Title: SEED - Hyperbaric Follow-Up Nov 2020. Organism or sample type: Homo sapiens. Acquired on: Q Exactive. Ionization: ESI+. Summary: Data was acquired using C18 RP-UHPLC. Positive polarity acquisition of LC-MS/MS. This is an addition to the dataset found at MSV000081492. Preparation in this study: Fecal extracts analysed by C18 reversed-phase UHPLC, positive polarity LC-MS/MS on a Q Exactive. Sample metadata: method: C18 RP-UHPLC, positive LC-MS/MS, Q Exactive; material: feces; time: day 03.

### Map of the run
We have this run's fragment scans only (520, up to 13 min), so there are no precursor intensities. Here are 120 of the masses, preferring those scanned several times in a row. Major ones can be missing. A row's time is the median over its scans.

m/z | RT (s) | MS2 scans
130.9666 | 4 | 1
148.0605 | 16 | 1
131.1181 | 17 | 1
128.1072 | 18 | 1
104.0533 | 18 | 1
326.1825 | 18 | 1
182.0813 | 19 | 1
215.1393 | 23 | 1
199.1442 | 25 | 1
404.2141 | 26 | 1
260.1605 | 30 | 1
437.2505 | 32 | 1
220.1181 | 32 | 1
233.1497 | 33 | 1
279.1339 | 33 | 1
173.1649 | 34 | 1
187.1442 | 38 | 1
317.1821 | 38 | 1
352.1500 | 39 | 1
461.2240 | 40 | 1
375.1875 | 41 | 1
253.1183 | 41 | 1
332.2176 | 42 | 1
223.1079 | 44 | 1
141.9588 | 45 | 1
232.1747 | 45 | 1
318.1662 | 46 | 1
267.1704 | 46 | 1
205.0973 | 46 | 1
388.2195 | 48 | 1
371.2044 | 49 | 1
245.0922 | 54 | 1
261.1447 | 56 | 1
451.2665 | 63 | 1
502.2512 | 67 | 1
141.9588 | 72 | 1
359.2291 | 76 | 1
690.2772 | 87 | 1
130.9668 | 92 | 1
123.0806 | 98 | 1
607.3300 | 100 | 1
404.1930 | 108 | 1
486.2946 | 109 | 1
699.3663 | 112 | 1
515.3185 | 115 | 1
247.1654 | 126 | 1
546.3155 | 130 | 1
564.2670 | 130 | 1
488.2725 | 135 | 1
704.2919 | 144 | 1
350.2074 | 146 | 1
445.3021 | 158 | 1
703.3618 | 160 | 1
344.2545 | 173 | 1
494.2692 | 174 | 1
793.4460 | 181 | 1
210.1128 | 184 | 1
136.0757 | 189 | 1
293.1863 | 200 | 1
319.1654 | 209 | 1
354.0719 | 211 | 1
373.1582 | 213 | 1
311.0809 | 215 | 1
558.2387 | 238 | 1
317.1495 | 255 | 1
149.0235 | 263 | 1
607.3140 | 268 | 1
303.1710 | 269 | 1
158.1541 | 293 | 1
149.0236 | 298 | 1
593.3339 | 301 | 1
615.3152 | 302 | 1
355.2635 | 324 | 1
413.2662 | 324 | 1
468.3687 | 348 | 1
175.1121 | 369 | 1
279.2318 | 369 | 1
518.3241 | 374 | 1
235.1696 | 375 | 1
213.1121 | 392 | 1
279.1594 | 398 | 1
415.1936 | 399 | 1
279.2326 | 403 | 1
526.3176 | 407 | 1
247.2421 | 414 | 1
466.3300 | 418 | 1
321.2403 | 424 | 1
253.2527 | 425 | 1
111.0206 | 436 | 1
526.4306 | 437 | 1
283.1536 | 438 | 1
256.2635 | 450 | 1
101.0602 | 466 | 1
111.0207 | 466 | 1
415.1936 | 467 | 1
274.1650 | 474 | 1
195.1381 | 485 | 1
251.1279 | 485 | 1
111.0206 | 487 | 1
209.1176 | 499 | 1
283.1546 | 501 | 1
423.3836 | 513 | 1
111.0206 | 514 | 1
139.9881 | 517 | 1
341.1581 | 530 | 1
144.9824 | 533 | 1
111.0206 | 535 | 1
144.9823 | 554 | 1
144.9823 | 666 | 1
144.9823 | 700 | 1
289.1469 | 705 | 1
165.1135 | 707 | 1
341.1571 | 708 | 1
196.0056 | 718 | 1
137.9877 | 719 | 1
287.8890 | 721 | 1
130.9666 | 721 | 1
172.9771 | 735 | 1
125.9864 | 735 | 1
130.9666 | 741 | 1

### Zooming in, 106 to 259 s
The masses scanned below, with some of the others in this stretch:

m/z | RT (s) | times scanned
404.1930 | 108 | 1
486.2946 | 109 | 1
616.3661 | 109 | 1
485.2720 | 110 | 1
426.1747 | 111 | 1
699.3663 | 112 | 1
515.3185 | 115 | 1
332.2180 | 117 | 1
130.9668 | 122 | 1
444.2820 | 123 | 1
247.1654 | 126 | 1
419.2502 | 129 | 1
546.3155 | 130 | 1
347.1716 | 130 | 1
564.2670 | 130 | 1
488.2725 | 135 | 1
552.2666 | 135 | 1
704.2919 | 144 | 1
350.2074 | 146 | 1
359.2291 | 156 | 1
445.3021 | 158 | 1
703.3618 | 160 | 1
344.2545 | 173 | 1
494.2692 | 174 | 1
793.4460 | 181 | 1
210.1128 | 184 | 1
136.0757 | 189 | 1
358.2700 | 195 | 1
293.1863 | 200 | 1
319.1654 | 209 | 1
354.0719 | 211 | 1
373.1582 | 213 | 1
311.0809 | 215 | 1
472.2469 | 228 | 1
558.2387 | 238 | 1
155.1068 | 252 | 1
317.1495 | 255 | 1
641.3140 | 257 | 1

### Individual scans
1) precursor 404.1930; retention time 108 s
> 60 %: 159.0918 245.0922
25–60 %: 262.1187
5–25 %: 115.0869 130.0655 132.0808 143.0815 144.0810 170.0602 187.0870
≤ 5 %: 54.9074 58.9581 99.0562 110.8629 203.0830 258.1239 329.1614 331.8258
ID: Ion C19H26N5O5+, likely [M+H]+ of C19H25N5O5; structure open. Likely class: Polypeptides.
Peak formulas, by exact mass: 262.1187: C13H16N3O3+; 245.0922: C13H13N2O3+; 187.0870: C11H11N2O+; 170.0602: C11H8NO+; 159.0918: C10H11N2+; 144.0810: C10H10N+; 143.0815: C6H11N2O2+; 132.0808: C9H10N+; 130.0655: C9H8N+; 115.0869: C5H11N2O+
Ranked candidates for C19H25N5O5 [M+H]+: CC(N)C(=O)NC(C)C(=O)NC(Cc1c[nH]c2ccccc12)C(=O)NCC(=O)O (in silico) 0.22; other 0.78

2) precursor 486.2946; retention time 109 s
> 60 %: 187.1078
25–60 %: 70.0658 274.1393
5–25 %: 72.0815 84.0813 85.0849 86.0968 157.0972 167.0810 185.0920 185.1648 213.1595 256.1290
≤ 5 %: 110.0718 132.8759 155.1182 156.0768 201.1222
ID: Ion C22H40N5O7+, likely [M+H]+ of C22H39N5O7; structure open. Likely class: Polypeptides.
Peak formulas, by exact mass: 256.1290: C11H18N3O4+; 213.1595: C11H21N2O2+; 187.1078: C8H15N2O3+; 185.1648: C10H21N2O+; 185.0920: C8H13N2O3+; 167.0810: C8H11N2O2+; 157.0972: C7H13N2O2+; 156.0768: C6H10N3O2+; 155.1182: C8H15N2O+; 86.0968: C5H12N+; 84.0813: C5H10N+; 72.0815: C4H10N+; 70.0658: C4H8N+
Ranked candidates for C22H39N5O7 [M+H]+: CC(C)CC(NC(=O)C(N)C(C)C)C(=O)NC(CO)C(=O)N1CCCC1C(=O)NC(C)C(=O)O 0.11; CCC(C)C(NC(=O)C(N)C(C)C)C(=O)NC(CO)C(=O)N1CCCC1C(=O)NC(C)C(=O)O (in silico) 0.03; other 0.86

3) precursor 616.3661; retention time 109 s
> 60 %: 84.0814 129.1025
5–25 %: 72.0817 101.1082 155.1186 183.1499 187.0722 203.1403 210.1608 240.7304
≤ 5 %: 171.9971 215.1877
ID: Ion formula probably C27H50N7O9+.
Peak formulas, by exact mass: 215.1877: C10H23N4O+; 210.1608: C11H20N3O+; 203.1403: C9H19N2O3+; 183.1499: C10H19N2O+; 155.1186: C8H15N2O+; 129.1025: C6H13N2O+; 101.1082: C5H13N2+; 84.0814: C5H10N+; 72.0817: C4H10N+

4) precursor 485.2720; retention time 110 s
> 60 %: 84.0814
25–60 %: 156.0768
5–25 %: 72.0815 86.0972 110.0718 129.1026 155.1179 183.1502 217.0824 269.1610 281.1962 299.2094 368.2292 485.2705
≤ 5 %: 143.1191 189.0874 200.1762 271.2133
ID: Low-mass fragments fit 156.0768 C6H10N3O2+, 155.1179 C8H15N2O+, 129.1026 C6H13N2O+, 110.0718 C5H8N3+, 84.0814 C5H10N+. Often a marker: 110.0718 (histidine immonium), 84.0814 (lysine or pipecolate immonium); isomers are possible. Tentative formulas, best first: C21H37N6O7+ 0.10.

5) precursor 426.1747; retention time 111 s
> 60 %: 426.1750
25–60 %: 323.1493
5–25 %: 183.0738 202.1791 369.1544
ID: Comes out with scan 1, and together they fit one molecule, C19H25N5O5, as [M+H]+ there and [M+Na]+ here. That would make the ion C19H25N5NaO5+.
Peak formulas, by exact mass: 426.1750: C19H25N5NaO5+ (precursor); 369.1544: C17H22N4NaO4+ (C2H3NO lost); 323.1493: C16H20N4NaO2+

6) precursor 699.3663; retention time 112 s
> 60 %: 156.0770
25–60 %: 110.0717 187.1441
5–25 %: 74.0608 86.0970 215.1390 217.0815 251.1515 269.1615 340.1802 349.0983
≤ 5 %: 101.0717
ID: The ion is C30H51N8O11+.
Peak formulas, by exact mass: 349.0983: C23H13N2O2+; 269.1615: C12H21N4O3+; 251.1515: C12H19N4O2+; 215.1390: C10H19N2O3+; 187.1441: C9H19N2O2+; 156.0770: C6H10N3O2+; 110.0717: C5H8N3+; 101.0717: C4H9N2O+; 86.0970: C5H12N+; 74.0608: C3H8NO+

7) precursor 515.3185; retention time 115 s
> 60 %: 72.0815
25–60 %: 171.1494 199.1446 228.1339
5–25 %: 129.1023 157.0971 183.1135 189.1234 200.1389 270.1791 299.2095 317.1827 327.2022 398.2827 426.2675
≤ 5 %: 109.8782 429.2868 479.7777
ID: Ion C23H43N6O7+, likely [M+H]+ of C23H42N6O7; structure open. Likely class: Carboxylic acids and derivatives.
Peak formulas, by exact mass: 317.1827: C13H25N4O5+; 200.1389: C9H18N3O2+; 199.1446: C10H19N2O2+; 189.1234: C8H17N2O3+; 183.1135: C9H15N2O2+; 171.1494: C9H19N2O+; 157.0971: C7H13N2O2+; 129.1023: C6H13N2O+; 72.0815: C4H10N+
Ranked candidates for C23H42N6O7 [M+H]+: CC(NC(=O)C(NC(=O)C(C)NC(=O)CNC(=O)C(NC(=O)C(N)C(C)C)C(C)C)C(C)C)C(=O)O (in silico) 0.13; other 0.87

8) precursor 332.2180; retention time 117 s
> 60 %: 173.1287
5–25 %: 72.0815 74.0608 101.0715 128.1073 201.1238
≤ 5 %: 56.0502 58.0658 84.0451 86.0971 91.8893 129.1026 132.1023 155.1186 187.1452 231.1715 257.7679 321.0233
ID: Ion C15H30N3O5+, likely [M+H]+ of C15H29N3O5; structure open.
Peak formulas, by exact mass: 201.1238: C9H17N2O3+; 173.1287: C8H17N2O2+; 129.1026: C6H13N2O+; 128.1073: C7H14NO+; 101.0715: C4H9N2O+; 86.0971: C5H12N+; 74.0608: C3H8NO+; 72.0815: C4H10N+
Ranked candidates for C15H29N3O5 [M+H]+: Thr-Val-Leu, CC(C)CC(NC(=O)C(NC(=O)C(N)C(C)O)C(C)C)C(=O)O 0.20; Thr-Val-Ile, CCC(C)C(NC(=O)C(NC(=O)C(N)C(C)O)C(C)C)C(=O)O 0.14; other 0.66

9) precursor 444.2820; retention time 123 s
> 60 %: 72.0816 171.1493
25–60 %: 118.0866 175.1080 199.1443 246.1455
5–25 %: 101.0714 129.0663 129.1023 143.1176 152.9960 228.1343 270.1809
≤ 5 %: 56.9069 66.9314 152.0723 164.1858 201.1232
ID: Ion C20H38N5O6+, likely [M+H]+ of C20H37N5O6; structure open. Likely class: Polypeptides.
Peak formulas, by exact mass: 270.1809: C13H24N3O3+; 246.1455: C10H20N3O4+; 228.1343: C10H18N3O3+; 201.1232: C9H17N2O3+; 199.1443: C10H19N2O2+; 175.1080: C7H15N2O3+; 171.1493: C9H19N2O+; 143.1176: C7H15N2O+; 129.1023: C6H13N2O+; 129.0663: C5H9N2O2+; 118.0866: C5H12NO2+; 101.0714: C4H9N2O+; 72.0816: C4H10N+
Ranked candidates for C20H37N5O6 [M+H]+: CC(NC(=O)C(NC(=O)C(N)C(C)C)C(C)C)C(=O)NCC(=O)NC(C(=O)O)C(C)C (in silico) 0.21; other 0.79

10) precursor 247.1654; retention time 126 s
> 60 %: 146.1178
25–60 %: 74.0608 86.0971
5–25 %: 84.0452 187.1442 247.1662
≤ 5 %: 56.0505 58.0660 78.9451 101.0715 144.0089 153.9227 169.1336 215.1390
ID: Ion C11H23N2O4+, likely [M+H]+ of C11H22N2O4; structure open. Likely class: Carboxylic acids and derivatives.
Peak formulas, by exact mass: 247.1662: C11H23N2O4+ (precursor); 187.1442: C9H19N2O2+ (C2H4O2 lost); 146.1178: C7H16NO2+; 86.0971: C5H12N+; 84.0452: C4H6NO+; 74.0608: C3H8NO+; 56.0505: C3H6N+
Ranked candidates for C11H22N2O4 [M+H]+: COC(=O)C(CC(C)C)NC(=O)C(N)C(C)O (in silico) 0.10; CCC(C)C(NC(=O)C(N)C(C)O)C(=O)OC (in silico) 0.03; other 0.87

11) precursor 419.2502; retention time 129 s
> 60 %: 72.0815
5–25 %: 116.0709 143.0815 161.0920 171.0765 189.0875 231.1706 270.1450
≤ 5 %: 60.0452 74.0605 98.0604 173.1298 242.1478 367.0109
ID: Ion C18H35N4O7+, likely [M+H]+ of C18H34N4O7; structure open. Likely class: Carboxylic acids and derivatives.
Peak formulas, by exact mass: 270.1450: C12H20N3O4+; 231.1706: C11H23N2O3+; 189.0875: C7H13N2O4+; 171.0765: C7H11N2O3+; 161.0920: C6H13N2O3+; 143.0815: C6H11N2O2+; 116.0709: C5H10NO2+; 72.0815: C4H10N+; 60.0452: C2H6NO+
Ranked candidates for C18H34N4O7 [M+H]+: CC(C)CC(NC(=O)C(NC(=O)C(NC(=O)C(N)CO)C(C)O)C(C)C)C(=O)O 0.22; CCC(C)C(NC(=O)C(NC(=O)C(NC(=O)C(N)CO)C(C)O)C(C)C)C(=O)O (in silico) 0.03; other 0.75

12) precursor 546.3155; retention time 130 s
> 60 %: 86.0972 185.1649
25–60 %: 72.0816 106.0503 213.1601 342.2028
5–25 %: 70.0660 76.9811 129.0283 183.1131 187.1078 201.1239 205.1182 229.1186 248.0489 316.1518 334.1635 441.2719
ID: Ion C24H44N5O9+, likely [M+H]+ of C24H43N5O9; structure open.
Peak formulas, by exact mass: 441.2719: C21H37N4O6+; 342.2028: C16H28N3O5+; 316.1518: C13H22N3O6+; 229.1186: C10H17N2O4+; 213.1601: C11H21N2O2+; 205.1182: C8H17N2O4+; 201.1239: C9H17N2O3+; 187.1078: C8H15N2O3+; 185.1649: C10H21N2O+; 183.1131: C9H15N2O2+; 106.0503: C3H8NO3+; 86.0972: C5H12N+; 72.0816: C4H10N+; 70.0660: C4H8N+

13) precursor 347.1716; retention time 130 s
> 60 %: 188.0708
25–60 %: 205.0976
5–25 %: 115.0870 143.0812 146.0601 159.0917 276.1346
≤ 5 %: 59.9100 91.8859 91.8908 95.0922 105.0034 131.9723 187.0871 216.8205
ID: Likely CC(N)C(=O)NC(C)C(=O)NC(Cc1c[nH]c2ccccc12)C(=O)O or a close isomer (C17H22N4O4, [M+H]+).
Peak formulas, by exact mass: 276.1346: C14H18N3O3+ (C3H5NO lost); 205.0976: C11H13N2O2+; 188.0708: C11H10NO2+; 187.0871: C11H11N2O+; 159.0917: C10H11N2+; 146.0601: C9H8NO+; 143.0812: C6H11N2O2+; 115.0870: C5H11N2O+

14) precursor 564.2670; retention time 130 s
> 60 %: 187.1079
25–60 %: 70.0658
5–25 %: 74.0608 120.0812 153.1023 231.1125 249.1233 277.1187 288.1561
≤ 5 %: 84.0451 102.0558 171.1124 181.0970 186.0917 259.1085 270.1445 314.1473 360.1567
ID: Ion C26H38N5O9+, likely [M+H]+ of C26H37N5O9; structure open. Likely class: Polypeptides.
Peak formulas, by exact mass: 288.1561: C12H22N3O5+; 277.1187: C14H17N2O4+; 259.1085: C14H15N2O3+; 249.1233: C13H17N2O3+; 231.1125: C13H15N2O2+; 187.1079: C8H15N2O3+; 153.1023: C8H13N2O+; 120.0812: C8H10N+; 74.0608: C3H8NO+; 70.0658: C4H8N+
Ranked candidates for C26H37N5O9 [M+H]+: CC(NC(=O)C1CCCN1C(=O)C(NC(=O)C(Cc1ccccc1)NC(=O)C(N)CCC(=O)O)C(C)O)C(=O)O (in silico) 0.20; other 0.80

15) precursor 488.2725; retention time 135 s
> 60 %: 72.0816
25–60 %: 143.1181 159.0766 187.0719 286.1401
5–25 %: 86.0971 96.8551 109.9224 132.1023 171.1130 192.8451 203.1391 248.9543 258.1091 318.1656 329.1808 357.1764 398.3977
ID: Ion C21H38N5O8+, likely [M+H]+ of C21H37N5O8; structure open. Likely class: Carboxylic acids and derivatives.
Peak formulas, by exact mass: 286.1401: C12H20N3O5+; 258.1091: C10H16N3O5+; 203.1391: C9H19N2O3+; 187.0719: C7H11N2O4+; 171.1130: C8H15N2O2+; 159.0766: C6H11N2O3+; 143.1181: C7H15N2O+; 132.1023: C6H14NO2+; 86.0971: C5H12N+; 72.0816: C4H10N+
Ranked candidates for C21H37N5O8 [M+H]+: CC(C)CC(NC(=O)C(C)NC(=O)C(CC(=O)O)NC(=O)C(C)NC(=O)C(N)C(C)C)C(=O)O (in silico) 0.10; other 0.90

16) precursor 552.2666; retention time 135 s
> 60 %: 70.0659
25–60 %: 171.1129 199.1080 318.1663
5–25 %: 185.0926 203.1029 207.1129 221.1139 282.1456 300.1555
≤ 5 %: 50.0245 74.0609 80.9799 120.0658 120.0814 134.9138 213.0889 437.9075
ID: Ion C25H38N5O9+, likely [M+H]+ of C25H37N5O9; structure open. Likely class: Polypeptides.
Peak formulas, by exact mass: 318.1663: C13H24N3O6+; 300.1555: C13H22N3O5+; 282.1456: C13H20N3O4+; 221.1139: C8H17N2O5+; 207.1129: C11H15N2O2+; 203.1029: C8H15N2O4+; 199.1080: C9H15N2O3+; 185.0926: C8H13N2O3+; 171.1129: C8H15N2O2+; 120.0814: C8H10N+; 74.0609: C3H8NO+; 70.0659: C4H8N+
Ranked candidates for C25H37N5O9 [M+H]+: CC(O)C(NC(=O)C(NC(=O)C1CCCN1C(=O)C(Cc1ccccc1)NC(=O)C(N)CO)C(C)O)C(=O)O (in silico) 0.20; other 0.80

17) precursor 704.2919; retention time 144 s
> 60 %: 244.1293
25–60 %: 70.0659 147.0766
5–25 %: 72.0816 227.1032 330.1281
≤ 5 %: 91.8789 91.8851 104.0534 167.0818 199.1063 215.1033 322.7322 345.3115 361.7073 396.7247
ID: The ion is C28H46N7O12S+. Likely class: Carboxylic acids and derivatives.
Peak formulas, by exact mass: 244.1293: C10H18N3O4+; 227.1032: C10H15N2O4+; 215.1033: C9H15N2O4+; 147.0766: C5H11N2O3+; 72.0816: C4H10N+; 70.0659: C4H8N+

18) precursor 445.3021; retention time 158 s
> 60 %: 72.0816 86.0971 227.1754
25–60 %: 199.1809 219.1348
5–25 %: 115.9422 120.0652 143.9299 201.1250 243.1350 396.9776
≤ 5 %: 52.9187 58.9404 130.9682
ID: Ion C21H41N4O6+, likely [M+H]+ of C21H40N4O6; structure open.
Peak formulas, by exact mass: 243.1350: C11H19N2O4+; 227.1754: C12H23N2O2+; 219.1348: C9H19N2O4+; 199.1809: C11H23N2O+; 120.0652: C4H10NO3+; 86.0971: C5H12N+; 72.0816: C4H10N+

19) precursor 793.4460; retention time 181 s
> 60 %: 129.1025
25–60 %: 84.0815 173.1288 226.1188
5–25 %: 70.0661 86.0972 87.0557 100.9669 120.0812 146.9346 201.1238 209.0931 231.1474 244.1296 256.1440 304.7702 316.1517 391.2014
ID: The ion is C37H61N8O11+.
Peak formulas, by exact mass: 244.1296: C10H18N3O4+; 226.1188: C10H16N3O3+; 209.0931: C10H13N2O3+; 201.1238: C9H17N2O3+; 173.1288: C8H17N2O2+; 129.1025: C6H13N2O+; 120.0812: C8H10N+; 87.0557: C3H7N2O+; 86.0972: C5H12N+; 84.0815: C5H10N+; 70.0661: C4H8N+

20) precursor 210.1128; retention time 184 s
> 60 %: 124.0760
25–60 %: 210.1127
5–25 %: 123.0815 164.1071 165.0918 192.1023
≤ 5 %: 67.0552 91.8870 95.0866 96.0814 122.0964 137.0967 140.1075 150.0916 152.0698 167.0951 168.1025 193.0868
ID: Ion C11H16NO3+, likely [M+H]+ of C11H15NO3; structure open.
Peak formulas, by exact mass: 210.1127: C11H16NO3+ (precursor); 192.1023: C11H14NO2+ (H2O lost); 168.1025: C9H14NO2+ (C2H2O lost); 165.0918: C10H13O2+ (CH3NO lost); 164.1071: C10H14NO+ (CH2O2 lost); 124.0760: C7H10NO+ (C4H6O2 lost); 123.0815: C8H11O+ (C3H5NO2 lost); 96.0814: C6H10N+; 95.0866: C7H11+

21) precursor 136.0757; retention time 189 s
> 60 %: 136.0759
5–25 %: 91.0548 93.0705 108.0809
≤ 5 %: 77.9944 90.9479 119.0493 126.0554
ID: The ion is C8H10NO+.
Peak formulas, by exact mass: 136.0759: C8H10NO+ (precursor); 119.0493: C8H7O+ (NH3 lost); 108.0809: C7H10N+ (CO lost); 93.0705: C7H9+ (HNCO lost); 91.0548: C7H7+ (CH3NO lost)

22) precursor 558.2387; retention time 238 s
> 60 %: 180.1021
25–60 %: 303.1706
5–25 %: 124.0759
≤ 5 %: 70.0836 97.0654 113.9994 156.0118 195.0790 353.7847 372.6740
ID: Low-mass fragments fit 124.0759 C7H10NO+. Tentative formulas, best first: C35H32N3O4+ 0.29.

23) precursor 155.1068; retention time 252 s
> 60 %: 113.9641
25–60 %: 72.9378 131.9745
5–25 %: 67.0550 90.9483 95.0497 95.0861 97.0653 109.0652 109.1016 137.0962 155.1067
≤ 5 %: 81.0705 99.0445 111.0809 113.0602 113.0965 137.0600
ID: Ion C9H15O2+, likely [M+H]+ of C9H14O2; structure open. Much of the strong signal is not assigned to this ion.

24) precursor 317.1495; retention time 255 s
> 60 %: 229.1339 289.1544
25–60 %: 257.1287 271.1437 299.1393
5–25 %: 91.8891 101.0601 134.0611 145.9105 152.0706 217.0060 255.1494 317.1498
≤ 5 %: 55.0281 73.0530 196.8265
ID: Ion C17H21N2O4+, likely [M+H]+ of C17H20N2O4; structure open. Likely class: Tetrapyrroles and derivatives.
Peak formulas, by exact mass: 317.1498: C17H21N2O4+ (precursor); 299.1393: C17H19N2O3+ (H2O lost); 289.1544: C16H21N2O3+ (CO lost); 257.1287: C15H17N2O2+ (C2H4O2 lost); 255.1494: C16H19N2O+ (CH2O3 lost); 229.1339: C14H17N2O+ (C3H4O3 lost); 152.0706: C8H10NO2+; 134.0611: C8H8NO+; 101.0601: C5H9O2+
Ranked candidates for C17H20N2O4 [M+H]+: CCC1=C(C)C(=O)NC1=Cc1[nH]c(C=O)c(CCC(=O)O)c1C (in silico) 0.11; CCC1=C(C)C(=Cc2[nH]c(C=O)c(CCC(=O)O)c2C)NC1=O (in silico) 0.05; other 0.84

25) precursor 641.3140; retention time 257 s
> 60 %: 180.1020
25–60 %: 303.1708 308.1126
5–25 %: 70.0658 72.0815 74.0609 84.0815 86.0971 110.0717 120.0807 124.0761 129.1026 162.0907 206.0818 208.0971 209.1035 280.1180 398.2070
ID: Low-mass fragments fit 129.1026 C6H13N2O+, 124.0761 C7H10NO+, 120.0807 C8H10N+, 110.0717 C5H8N3+, 86.0971 C5H12N+. Often a marker: 120.0807 (phenylalanine immonium); isomers are possible.

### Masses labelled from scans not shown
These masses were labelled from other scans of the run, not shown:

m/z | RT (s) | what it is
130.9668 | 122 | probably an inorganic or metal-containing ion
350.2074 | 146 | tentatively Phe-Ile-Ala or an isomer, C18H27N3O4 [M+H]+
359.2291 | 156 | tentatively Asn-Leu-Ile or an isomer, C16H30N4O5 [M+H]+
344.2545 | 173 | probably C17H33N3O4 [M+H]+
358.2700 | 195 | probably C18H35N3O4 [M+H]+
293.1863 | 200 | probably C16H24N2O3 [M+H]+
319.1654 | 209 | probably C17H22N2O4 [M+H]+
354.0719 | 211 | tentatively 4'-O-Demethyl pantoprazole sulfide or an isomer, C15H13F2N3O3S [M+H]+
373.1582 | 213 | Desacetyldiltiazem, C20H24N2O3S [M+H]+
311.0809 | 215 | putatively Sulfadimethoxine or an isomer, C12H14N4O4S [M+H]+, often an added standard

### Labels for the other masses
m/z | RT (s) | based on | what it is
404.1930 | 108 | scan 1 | probably C19H25N5O5 [M+H]+
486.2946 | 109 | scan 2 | probably C22H39N5O7 [M+H]+
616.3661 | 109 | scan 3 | tentatively C27H50N7O9+
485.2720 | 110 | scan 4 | not assigned
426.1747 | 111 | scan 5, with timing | probably [M+Na]+ of the molecule that gives 404.1930 (C19H25N5O5)
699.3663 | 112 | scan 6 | C30H51N8O11+
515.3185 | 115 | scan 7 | probably C23H42N6O7 [M+H]+
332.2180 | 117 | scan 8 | probably C15H29N3O5 [M+H]+
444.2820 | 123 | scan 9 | probably C20H37N5O6 [M+H]+
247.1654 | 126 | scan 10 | probably C11H22N2O4 [M+H]+
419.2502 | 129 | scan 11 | probably C18H34N4O7 [M+H]+
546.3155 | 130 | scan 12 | probably C24H43N5O9 [M+H]+
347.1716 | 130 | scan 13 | likely CC(N)C(=O)NC(C)C(=O)NC(Cc1c[nH]c2ccccc12)C(=O)O or an isomer, C17H22N4O4 [M+H]+
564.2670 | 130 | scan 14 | probably C26H37N5O9 [M+H]+
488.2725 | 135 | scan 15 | probably C21H37N5O8 [M+H]+
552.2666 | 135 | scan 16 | probably C25H37N5O9 [M+H]+
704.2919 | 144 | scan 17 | C28H46N7O12S+
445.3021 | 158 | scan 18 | probably C21H40N4O6 [M+H]+
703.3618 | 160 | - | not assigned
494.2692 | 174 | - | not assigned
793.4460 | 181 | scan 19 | C37H61N8O11+
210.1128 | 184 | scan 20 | probably C11H15NO3 [M+H]+
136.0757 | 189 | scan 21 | C8H10NO+
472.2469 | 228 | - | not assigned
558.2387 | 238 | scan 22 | not assigned
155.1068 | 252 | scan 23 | probably C9H14O2 [M+H]+ (the spectrum may be mixed)
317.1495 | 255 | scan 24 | probably C17H20N2O4 [M+H]+
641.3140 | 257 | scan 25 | not assigned

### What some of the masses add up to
- At 108 s, 2 masses probably come from one molecule, C19H25N5O5: 404.1930 [M+H]+ and 426.1747 [M+Na]+.